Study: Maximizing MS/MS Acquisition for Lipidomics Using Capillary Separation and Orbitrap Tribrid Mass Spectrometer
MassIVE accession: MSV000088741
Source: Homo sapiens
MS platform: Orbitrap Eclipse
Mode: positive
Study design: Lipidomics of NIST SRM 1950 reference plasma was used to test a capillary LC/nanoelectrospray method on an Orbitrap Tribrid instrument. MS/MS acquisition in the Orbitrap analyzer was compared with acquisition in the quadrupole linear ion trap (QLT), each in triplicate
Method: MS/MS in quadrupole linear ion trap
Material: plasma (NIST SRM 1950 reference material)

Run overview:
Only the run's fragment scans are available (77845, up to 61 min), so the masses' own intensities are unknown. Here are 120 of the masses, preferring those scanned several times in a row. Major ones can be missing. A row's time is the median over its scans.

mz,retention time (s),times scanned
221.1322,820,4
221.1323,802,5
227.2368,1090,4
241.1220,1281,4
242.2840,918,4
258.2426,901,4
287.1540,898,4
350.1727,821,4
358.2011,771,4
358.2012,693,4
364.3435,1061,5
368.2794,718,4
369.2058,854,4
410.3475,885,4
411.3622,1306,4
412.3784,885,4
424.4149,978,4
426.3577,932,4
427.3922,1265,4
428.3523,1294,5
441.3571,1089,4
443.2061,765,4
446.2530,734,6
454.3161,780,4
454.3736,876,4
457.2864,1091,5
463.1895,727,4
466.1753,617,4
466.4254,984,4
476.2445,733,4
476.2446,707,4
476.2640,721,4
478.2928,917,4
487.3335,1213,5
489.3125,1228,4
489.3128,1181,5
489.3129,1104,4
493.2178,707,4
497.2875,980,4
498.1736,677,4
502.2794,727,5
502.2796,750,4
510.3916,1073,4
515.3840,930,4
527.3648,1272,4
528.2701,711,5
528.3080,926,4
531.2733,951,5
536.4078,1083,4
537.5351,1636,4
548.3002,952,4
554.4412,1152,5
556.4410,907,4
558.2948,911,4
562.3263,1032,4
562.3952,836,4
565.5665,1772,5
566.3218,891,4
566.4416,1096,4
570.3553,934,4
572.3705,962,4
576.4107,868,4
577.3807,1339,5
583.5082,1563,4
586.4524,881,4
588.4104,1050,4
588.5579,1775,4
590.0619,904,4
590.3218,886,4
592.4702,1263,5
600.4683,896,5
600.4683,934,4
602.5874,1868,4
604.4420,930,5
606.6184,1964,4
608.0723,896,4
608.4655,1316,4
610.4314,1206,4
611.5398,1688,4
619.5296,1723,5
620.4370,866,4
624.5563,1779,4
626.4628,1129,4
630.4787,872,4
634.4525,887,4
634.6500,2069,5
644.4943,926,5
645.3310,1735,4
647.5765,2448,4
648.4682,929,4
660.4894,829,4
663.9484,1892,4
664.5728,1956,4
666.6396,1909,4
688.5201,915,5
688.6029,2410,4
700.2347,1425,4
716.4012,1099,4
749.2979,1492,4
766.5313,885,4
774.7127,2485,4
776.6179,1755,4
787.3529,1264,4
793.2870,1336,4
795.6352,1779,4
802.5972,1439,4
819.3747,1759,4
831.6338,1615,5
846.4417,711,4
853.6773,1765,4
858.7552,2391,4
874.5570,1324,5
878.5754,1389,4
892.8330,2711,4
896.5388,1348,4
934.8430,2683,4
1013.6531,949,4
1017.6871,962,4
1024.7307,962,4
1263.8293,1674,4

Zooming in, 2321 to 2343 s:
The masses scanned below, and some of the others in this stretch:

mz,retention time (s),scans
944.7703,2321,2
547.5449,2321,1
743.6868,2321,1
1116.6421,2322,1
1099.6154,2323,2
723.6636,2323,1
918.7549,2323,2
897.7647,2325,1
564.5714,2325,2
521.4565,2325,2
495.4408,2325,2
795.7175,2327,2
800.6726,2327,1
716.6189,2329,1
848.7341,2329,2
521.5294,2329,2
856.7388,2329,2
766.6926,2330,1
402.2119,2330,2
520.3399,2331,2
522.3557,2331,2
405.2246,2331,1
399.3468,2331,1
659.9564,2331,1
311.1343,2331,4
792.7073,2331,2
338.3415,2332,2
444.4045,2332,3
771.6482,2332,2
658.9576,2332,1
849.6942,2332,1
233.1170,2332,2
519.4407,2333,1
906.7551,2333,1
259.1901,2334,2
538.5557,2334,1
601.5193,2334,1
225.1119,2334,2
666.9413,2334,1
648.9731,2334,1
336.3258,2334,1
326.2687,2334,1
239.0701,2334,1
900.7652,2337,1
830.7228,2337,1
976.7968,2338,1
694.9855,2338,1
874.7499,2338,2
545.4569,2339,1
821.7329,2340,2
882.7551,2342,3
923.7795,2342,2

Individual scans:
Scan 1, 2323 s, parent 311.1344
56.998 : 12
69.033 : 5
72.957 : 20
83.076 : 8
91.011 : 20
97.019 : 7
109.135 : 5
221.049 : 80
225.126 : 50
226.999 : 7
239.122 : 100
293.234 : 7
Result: Likely siloxane background ion. This scan alone may not settle the call.

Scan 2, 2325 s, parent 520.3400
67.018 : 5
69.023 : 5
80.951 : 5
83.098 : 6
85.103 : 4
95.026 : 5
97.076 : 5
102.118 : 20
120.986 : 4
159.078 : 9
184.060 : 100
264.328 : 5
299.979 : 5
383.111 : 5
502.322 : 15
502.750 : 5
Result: Fragments: 184.060 C8H10NO4+, 67.018 C4H3O+. Ion formula probably C26H51NO7P+.

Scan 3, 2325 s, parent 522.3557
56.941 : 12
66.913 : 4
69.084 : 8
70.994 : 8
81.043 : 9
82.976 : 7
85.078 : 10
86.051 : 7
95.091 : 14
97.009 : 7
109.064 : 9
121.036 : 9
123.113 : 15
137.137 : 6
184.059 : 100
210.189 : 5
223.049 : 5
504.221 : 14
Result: Peaks explained: 184.059 C8H10NO4+, 109.064 C7H9O+. Ion formula probably C26H53NO7P+.

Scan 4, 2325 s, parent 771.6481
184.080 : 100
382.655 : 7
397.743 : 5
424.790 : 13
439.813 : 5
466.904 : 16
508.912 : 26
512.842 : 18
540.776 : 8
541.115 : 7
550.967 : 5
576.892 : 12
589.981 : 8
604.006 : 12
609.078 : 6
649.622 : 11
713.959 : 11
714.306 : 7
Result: Ion formula probably C47H88NaO6+. This scan alone may not settle the call. Some main peaks are unassigned, so the spectrum may be mixed.

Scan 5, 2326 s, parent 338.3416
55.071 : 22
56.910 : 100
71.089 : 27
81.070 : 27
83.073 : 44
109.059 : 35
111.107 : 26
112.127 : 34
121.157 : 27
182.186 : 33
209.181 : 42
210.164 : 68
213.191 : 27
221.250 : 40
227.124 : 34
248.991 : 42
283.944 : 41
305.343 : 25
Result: No annotation.

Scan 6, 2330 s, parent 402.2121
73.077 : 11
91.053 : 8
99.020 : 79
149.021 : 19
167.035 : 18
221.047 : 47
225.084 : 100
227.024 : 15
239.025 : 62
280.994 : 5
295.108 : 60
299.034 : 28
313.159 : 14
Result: Likely siloxane background ion. This scan alone may not settle the call.

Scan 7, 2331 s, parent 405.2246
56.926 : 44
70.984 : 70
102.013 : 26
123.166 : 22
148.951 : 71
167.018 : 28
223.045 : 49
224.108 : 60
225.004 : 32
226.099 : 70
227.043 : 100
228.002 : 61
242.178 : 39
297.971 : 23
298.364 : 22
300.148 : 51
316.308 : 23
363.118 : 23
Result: Ion formula probably C21H34NaO6+. This ion alone may not settle the call. Some main peaks are unassigned, so the spectrum may be mixed.

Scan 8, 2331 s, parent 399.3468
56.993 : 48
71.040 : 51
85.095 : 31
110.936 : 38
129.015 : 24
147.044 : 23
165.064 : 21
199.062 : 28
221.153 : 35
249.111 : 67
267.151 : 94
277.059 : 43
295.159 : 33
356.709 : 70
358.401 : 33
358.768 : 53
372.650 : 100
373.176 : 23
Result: Ion formula probably C24H47O4+. Some main peaks are unassigned, so the spectrum may be mixed.

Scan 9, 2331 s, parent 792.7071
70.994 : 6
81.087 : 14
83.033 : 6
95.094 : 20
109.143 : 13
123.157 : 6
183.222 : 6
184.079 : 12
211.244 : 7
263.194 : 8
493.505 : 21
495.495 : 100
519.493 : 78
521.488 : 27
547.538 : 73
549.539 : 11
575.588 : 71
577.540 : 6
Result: Ion formula probably C49H94NO6+. This scan alone may not settle the call.

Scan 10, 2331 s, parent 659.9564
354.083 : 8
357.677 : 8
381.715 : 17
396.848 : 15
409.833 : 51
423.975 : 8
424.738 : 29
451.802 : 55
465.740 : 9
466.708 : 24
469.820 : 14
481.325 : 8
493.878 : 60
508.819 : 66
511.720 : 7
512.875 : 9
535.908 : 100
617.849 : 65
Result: Likely inorganic or metal-containing ion.

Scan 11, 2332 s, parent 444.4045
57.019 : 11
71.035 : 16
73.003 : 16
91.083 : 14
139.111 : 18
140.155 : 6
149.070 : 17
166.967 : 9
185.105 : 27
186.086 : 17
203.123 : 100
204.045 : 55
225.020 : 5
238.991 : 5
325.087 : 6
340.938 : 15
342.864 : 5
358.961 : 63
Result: Ion formula probably C26H54NO4+. Some main peaks are unassigned, so the spectrum may be mixed.

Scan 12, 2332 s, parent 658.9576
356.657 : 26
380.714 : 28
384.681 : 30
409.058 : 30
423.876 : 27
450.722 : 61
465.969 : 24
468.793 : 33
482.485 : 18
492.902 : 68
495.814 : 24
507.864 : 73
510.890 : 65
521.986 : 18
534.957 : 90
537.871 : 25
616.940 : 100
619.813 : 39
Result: Likely inorganic or metal-containing ion.

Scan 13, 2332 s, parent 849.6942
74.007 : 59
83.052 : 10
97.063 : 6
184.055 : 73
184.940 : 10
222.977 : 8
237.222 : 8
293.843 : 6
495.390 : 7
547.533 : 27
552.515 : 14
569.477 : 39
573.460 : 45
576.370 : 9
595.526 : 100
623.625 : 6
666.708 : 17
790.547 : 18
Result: Ion formula probably C53H94NaO6+. This scan alone may not settle the call.

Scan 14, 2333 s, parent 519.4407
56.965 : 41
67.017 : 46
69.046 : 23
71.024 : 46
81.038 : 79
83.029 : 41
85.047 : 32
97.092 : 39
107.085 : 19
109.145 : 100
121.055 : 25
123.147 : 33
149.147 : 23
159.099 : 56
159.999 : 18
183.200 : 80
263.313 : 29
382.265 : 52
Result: Unassigned.

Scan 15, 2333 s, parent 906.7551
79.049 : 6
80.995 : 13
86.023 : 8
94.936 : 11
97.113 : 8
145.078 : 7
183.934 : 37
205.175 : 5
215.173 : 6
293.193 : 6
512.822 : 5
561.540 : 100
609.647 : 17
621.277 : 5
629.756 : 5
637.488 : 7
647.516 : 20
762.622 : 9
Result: Ion formula probably C58H100NO6+.

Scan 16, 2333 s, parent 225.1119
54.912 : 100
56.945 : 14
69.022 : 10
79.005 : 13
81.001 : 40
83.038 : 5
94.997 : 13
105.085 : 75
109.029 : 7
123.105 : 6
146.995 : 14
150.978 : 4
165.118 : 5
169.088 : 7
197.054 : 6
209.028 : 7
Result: Composition C12H17O4+; not identified further. This scan alone may not settle the call.

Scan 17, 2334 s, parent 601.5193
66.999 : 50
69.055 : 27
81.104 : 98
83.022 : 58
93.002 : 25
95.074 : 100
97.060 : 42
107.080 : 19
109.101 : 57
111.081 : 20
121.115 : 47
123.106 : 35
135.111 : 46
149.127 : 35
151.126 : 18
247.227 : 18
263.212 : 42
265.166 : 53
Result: Unassigned.

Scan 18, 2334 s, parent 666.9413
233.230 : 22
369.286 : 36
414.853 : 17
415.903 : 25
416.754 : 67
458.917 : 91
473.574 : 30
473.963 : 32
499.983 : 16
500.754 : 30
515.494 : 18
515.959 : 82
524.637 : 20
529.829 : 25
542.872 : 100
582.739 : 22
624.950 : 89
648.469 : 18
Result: Likely inorganic or metal-containing ion.

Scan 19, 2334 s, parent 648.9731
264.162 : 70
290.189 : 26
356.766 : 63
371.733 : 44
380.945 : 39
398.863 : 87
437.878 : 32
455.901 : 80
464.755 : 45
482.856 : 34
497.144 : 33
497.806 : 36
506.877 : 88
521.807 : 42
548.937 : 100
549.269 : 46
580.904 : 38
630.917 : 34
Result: Likely inorganic or metal-containing ion.

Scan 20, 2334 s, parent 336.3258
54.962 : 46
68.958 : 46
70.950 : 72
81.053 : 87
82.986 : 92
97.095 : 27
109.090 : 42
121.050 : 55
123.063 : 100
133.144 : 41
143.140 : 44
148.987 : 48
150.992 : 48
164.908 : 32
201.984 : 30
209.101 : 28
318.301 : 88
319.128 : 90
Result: Not annotated.

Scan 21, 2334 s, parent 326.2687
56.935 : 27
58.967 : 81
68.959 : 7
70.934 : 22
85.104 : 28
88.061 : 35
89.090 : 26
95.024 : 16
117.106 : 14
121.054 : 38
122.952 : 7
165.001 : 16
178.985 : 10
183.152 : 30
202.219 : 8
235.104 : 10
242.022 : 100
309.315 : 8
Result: Unassigned.

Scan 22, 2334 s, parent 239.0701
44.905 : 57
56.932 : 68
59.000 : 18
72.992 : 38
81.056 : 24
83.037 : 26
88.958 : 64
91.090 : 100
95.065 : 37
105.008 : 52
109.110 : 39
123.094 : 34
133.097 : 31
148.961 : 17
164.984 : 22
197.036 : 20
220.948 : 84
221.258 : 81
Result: No annotation.

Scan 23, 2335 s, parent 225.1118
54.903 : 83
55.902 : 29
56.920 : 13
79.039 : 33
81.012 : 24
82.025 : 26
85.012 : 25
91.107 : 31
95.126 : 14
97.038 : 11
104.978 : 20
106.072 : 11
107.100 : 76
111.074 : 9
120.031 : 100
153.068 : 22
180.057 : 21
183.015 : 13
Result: Composition C12H17O4+; not identified further. This scan alone may not settle the call. Some main peaks are unassigned, so the spectrum may be mixed.

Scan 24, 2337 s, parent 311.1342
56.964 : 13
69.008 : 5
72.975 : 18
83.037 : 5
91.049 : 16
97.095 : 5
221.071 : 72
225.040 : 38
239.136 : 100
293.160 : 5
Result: Likely siloxane background ion. This scan alone may not settle the call.

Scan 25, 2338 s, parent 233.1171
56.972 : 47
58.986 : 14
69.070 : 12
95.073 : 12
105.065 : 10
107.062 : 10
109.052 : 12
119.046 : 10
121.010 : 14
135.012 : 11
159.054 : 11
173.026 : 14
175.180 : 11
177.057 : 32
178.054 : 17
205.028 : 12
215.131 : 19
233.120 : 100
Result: Not annotated.

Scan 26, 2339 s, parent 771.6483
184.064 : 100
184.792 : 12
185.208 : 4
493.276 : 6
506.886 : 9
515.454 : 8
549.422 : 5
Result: Ion formula probably C47H88NaO6+. This ion alone may not settle the call. Some main peaks are unassigned, so the spectrum may be mixed.

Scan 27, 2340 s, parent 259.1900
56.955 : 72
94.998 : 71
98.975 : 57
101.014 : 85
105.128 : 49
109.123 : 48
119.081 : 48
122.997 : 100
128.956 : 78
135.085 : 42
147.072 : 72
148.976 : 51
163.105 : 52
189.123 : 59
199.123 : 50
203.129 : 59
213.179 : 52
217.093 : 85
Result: No annotation.

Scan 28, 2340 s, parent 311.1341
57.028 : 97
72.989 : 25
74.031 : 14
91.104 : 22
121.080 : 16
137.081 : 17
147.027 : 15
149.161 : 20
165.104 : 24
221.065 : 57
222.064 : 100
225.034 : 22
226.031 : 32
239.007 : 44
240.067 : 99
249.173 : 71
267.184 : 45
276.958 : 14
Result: Likely siloxane background ion. This scan alone may not settle the call.

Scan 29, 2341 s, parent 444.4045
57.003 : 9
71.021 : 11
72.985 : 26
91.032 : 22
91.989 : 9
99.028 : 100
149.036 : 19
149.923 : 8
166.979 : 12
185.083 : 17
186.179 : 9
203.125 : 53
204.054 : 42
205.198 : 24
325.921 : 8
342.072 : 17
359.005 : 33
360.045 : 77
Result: Ion formula probably C26H54NO4+. Some main peaks are unassigned, so the spectrum may be mixed.

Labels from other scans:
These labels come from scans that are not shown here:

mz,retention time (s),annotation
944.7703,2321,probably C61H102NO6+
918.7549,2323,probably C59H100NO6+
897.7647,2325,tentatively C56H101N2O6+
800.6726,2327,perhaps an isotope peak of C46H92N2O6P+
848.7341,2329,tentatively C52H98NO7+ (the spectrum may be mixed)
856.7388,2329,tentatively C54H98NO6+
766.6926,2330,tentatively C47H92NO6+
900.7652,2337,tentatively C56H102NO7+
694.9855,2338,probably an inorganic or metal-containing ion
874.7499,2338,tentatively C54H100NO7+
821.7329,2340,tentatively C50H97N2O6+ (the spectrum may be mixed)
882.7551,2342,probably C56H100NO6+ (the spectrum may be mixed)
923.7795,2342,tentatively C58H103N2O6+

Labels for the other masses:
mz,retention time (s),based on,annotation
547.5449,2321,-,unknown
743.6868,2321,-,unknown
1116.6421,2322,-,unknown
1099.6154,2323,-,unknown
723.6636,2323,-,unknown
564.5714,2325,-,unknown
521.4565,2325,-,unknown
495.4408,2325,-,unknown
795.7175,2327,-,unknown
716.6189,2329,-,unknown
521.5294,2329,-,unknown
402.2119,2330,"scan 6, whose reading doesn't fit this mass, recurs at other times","unknown (perhaps background, or a peak's tail)"
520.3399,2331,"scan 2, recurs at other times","tentatively C26H51NO7P+ (perhaps background, or a peak's tail)"
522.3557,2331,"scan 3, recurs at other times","tentatively C26H53NO7P+ (perhaps background, or a peak's tail)"
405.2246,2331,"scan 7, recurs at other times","tentatively C21H34NaO6+ (the spectrum may be mixed) (perhaps background, or a peak's tail)"
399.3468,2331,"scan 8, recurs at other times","tentatively C24H47O4+ (the spectrum may be mixed) (perhaps background, or a peak's tail)"
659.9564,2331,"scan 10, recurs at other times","probably an inorganic or metal-containing ion (perhaps background, or a peak's tail)"
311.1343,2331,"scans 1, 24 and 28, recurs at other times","probably a siloxane background ion (perhaps background, or a peak's tail)"
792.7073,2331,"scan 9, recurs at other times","tentatively C49H94NO6+ (perhaps background, or a peak's tail)"
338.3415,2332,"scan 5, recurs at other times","unknown (perhaps background, or a peak's tail)"
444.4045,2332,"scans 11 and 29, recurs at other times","tentatively C26H54NO4+ (the spectrum may be mixed) (perhaps background, or a peak's tail)"
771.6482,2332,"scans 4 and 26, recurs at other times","tentatively C47H88NaO6+ (the spectrum may be mixed) (perhaps background, or a peak's tail)"
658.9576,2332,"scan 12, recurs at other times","probably an inorganic or metal-containing ion (perhaps background, or a peak's tail)"
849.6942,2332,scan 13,tentatively C53H94NaO6+
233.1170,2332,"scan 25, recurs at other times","unknown (perhaps background, or a peak's tail)"
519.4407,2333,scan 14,unknown
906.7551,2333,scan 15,tentatively C58H100NO6+
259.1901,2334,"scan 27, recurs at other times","unknown (perhaps background, or a peak's tail)"
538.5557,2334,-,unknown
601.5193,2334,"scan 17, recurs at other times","unknown (perhaps background, or a peak's tail)"
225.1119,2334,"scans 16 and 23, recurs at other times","probably C12H17O4+ (perhaps background, or a peak's tail)"
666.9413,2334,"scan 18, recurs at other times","probably an inorganic or metal-containing ion (perhaps background, or a peak's tail)"
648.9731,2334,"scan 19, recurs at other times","probably an inorganic or metal-containing ion (perhaps background, or a peak's tail)"
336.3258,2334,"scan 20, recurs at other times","unknown (perhaps background, or a peak's tail)"
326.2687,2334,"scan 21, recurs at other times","unknown (perhaps background, or a peak's tail)"
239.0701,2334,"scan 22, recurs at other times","unknown (perhaps background, or a peak's tail)"
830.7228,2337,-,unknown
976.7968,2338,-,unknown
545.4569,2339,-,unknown